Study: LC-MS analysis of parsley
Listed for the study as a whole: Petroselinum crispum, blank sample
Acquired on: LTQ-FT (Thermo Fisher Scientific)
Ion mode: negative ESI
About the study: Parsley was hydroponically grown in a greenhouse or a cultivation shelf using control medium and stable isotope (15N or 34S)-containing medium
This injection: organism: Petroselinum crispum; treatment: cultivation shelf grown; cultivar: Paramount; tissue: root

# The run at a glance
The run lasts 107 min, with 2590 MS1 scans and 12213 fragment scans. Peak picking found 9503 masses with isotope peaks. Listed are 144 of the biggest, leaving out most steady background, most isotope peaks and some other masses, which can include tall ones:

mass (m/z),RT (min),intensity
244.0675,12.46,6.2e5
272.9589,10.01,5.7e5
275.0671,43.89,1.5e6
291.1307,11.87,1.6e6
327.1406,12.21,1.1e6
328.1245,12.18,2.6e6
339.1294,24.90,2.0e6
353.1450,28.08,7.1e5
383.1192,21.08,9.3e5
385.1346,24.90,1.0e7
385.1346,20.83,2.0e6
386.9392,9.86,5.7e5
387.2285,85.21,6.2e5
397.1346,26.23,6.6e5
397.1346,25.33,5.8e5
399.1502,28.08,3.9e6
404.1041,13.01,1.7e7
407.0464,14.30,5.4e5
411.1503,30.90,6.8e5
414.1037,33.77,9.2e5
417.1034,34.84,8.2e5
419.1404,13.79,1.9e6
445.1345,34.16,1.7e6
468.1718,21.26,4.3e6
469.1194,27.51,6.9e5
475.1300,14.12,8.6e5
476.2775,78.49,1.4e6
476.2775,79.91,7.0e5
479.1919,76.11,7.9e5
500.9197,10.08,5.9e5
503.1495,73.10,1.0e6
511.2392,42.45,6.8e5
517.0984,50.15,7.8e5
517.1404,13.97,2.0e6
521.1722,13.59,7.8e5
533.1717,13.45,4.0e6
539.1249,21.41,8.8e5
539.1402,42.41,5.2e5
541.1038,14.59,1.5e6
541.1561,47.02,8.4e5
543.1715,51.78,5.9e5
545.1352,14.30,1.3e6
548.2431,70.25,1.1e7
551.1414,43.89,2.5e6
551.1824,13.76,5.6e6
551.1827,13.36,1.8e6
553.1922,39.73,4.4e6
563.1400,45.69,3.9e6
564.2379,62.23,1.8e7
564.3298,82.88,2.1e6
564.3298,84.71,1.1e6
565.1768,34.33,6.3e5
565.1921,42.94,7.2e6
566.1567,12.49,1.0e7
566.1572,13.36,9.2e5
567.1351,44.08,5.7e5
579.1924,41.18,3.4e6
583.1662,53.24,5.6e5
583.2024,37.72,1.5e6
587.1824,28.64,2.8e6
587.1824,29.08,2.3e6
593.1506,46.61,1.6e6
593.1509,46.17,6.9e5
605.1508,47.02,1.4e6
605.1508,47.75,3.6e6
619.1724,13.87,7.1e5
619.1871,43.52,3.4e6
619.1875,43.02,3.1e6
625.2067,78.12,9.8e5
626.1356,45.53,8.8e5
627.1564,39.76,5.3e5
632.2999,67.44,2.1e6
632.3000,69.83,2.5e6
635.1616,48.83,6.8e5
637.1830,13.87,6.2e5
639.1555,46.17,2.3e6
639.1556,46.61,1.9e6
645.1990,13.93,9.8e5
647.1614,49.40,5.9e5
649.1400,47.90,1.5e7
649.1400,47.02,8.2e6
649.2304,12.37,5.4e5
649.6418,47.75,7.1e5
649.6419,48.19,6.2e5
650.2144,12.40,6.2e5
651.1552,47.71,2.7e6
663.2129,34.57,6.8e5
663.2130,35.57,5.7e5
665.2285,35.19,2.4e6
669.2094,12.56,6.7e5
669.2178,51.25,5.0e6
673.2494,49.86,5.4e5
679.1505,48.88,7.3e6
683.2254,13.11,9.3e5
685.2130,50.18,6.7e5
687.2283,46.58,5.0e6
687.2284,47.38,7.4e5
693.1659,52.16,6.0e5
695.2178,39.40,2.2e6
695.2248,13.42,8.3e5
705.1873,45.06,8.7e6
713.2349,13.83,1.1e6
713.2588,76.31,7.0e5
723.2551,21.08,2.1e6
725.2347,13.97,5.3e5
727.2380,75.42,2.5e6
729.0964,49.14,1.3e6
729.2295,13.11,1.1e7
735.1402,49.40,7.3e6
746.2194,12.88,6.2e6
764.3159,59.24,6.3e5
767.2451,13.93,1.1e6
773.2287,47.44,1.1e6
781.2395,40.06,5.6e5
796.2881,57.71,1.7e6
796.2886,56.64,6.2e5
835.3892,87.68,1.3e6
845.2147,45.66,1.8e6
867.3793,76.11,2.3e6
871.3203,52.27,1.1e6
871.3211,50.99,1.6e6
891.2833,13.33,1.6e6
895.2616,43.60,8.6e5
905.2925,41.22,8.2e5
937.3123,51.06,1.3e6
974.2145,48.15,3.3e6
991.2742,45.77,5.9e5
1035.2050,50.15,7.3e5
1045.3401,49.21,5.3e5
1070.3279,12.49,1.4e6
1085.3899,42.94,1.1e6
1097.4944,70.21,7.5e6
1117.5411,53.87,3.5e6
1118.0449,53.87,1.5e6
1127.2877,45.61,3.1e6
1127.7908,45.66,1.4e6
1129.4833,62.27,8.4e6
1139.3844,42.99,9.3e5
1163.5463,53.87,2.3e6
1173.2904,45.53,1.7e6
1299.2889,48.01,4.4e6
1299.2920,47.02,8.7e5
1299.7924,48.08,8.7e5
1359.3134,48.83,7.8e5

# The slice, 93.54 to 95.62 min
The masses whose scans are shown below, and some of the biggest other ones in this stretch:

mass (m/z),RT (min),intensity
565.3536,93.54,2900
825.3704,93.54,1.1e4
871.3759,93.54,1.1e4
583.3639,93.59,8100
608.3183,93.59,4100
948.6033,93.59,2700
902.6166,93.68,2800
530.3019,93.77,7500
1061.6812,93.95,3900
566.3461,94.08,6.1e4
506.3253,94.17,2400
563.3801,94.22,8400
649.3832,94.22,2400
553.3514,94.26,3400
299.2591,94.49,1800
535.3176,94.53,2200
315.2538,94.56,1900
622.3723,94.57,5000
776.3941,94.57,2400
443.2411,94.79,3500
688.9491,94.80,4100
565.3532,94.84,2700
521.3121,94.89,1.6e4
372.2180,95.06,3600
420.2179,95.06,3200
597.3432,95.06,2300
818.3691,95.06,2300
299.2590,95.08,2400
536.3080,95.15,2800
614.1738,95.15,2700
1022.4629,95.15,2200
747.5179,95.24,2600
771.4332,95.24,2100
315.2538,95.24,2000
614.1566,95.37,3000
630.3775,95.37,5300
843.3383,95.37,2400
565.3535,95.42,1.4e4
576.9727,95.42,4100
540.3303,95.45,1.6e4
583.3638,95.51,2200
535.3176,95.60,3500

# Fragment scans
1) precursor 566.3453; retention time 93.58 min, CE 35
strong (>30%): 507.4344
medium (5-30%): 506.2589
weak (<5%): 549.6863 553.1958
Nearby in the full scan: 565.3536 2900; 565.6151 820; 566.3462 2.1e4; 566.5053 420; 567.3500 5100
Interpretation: Ion formula probably C27H53NO9P-. A better scan would help confirm this. Much of the strong signal is not assigned to this ion.

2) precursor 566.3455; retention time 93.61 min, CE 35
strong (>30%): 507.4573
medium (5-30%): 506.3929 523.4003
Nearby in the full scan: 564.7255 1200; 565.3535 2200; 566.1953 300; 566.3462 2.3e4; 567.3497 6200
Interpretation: Ion formula probably C27H53NO9P-. A better scan would help confirm this. Much of the strong signal is not assigned to this ion.

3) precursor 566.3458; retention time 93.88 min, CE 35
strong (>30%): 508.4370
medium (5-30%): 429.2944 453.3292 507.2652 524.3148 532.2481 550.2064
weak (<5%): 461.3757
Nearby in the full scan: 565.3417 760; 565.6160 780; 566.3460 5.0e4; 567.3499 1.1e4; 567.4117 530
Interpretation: Ion formula probably C27H53NO9P-. A better scan would help confirm this. Much of the strong signal is not assigned to this ion.

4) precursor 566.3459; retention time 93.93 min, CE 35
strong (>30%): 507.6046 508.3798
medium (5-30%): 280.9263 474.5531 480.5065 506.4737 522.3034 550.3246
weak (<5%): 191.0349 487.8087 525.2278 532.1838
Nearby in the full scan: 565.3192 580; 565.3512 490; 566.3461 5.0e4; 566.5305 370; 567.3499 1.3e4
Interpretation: Ion formula probably C27H53NO9P-. A better scan would help confirm this. Much of the strong signal is not assigned to this ion.

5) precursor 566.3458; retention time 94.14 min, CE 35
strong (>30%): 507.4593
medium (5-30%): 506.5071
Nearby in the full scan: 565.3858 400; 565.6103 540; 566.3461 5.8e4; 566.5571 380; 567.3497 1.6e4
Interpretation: Ion formula probably C27H53NO9P-. Much of the strong signal is not assigned to this ion.

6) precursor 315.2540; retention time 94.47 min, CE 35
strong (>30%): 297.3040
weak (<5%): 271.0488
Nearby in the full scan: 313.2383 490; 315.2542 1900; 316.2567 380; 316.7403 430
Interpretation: Ion formula probably C18H35O4-. Much of the strong signal is not assigned to this ion.

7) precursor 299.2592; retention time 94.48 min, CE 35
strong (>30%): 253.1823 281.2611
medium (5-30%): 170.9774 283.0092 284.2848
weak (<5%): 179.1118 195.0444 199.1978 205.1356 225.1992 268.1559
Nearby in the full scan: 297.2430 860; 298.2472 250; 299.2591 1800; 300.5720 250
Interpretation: Ion formula probably C18H35O3-. Much of the strong signal is not assigned to this ion.

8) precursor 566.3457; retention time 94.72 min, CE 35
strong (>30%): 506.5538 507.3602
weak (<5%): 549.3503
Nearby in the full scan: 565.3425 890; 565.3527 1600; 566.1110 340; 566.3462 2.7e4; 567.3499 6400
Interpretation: The ion is C27H53NO9P-. A better scan would help confirm this. Much of the strong signal is not assigned to this ion.

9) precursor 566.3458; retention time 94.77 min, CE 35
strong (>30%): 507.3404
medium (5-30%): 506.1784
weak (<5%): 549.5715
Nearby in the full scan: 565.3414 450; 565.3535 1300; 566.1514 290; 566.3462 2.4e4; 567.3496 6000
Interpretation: The ion is C27H53NO9P-. A better scan would help confirm this.

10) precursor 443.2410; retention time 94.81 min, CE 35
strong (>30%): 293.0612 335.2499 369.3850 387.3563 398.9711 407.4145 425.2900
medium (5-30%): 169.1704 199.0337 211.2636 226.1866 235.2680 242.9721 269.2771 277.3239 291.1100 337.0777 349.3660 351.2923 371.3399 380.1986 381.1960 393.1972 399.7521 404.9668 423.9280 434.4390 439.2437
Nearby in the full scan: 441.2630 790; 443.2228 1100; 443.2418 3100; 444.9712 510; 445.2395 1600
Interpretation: No formula scored well. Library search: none.

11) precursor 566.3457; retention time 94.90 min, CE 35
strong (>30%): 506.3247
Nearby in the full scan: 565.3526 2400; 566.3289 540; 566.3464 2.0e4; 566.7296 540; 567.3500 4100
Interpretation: The ion is C27H53NO9P-. Confidence 0.92.

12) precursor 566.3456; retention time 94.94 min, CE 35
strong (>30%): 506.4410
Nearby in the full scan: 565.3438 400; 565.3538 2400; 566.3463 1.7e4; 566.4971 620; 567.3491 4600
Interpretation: The ion is C27H53NO9P-. A better scan would help confirm this. Much of the strong signal is not assigned to this ion.

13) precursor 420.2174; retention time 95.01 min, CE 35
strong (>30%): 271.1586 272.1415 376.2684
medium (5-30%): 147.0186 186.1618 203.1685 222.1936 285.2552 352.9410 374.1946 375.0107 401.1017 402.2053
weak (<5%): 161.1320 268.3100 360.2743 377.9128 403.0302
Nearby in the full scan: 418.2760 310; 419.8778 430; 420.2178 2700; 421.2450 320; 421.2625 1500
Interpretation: Ion formula probably C26H30NO4-. A better scan would help confirm this. Confidence 0.80.

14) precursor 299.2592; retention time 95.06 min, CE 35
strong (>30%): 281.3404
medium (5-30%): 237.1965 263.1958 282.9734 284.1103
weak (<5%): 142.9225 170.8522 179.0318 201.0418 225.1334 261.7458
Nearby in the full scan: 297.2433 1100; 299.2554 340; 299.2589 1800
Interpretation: Ion formula probably C18H35O3-. Much of the strong signal is not assigned to this ion.

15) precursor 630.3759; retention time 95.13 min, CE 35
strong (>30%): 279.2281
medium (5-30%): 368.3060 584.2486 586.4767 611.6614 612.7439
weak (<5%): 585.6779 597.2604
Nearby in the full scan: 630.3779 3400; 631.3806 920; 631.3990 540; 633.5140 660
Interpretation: Candidate ion formulas, none certain: C34H52N3O8- 0.09. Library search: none.

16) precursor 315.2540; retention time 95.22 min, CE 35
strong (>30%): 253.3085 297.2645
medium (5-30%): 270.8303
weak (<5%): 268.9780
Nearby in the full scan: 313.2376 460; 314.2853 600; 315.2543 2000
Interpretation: Ion formula probably C18H35O4-. Much of the strong signal is not assigned to this ion.

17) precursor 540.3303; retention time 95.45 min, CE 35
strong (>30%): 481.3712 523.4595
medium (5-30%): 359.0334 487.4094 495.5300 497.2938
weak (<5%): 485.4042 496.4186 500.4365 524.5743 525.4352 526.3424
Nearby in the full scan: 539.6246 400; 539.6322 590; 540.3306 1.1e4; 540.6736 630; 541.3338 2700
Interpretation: Ion formula probably C25H51NO9P-. Much of the strong signal is not assigned to this ion.

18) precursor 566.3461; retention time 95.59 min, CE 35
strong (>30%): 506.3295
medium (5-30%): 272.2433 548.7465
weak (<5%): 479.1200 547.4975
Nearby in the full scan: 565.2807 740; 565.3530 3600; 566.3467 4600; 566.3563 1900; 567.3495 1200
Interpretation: Candidate ion formulas, none certain: C34H48NO6- 0.08. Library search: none.

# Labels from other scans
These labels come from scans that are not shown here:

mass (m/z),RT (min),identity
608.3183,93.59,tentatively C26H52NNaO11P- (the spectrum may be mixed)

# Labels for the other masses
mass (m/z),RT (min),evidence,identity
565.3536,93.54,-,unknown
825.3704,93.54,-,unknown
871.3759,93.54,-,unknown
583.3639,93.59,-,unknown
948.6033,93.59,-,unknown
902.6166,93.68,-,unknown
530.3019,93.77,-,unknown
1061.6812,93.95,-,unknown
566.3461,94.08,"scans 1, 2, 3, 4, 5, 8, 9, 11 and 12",tentatively C27H53NO9P- (the spectrum may be mixed)
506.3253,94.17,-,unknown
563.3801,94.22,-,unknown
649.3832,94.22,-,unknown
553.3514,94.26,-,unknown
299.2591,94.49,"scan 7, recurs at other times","tentatively C18H35O3- (the spectrum may be mixed) (perhaps background, or a peak's tail)"
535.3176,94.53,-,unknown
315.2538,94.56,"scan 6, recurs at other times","tentatively C18H35O4- (the spectrum may be mixed) (perhaps background, or a peak's tail)"
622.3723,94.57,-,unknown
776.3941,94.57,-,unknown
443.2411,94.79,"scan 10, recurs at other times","unknown (perhaps background, or a peak's tail)"
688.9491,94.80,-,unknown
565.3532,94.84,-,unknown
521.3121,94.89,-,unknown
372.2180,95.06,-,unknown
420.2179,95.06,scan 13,tentatively C26H30NO4-
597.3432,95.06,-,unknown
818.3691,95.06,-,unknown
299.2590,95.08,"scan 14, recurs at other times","tentatively C18H35O3- (the spectrum may be mixed) (perhaps background, or a peak's tail)"
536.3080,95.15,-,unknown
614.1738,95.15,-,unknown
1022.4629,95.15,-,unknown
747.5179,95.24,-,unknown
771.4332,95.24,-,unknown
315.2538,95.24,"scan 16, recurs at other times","tentatively C18H35O4- (the spectrum may be mixed) (perhaps background, or a peak's tail)"
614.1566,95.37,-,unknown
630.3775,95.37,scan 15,unknown
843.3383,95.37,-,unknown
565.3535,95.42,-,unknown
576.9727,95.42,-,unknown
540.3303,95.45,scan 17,tentatively C25H51NO9P- (the spectrum may be mixed)
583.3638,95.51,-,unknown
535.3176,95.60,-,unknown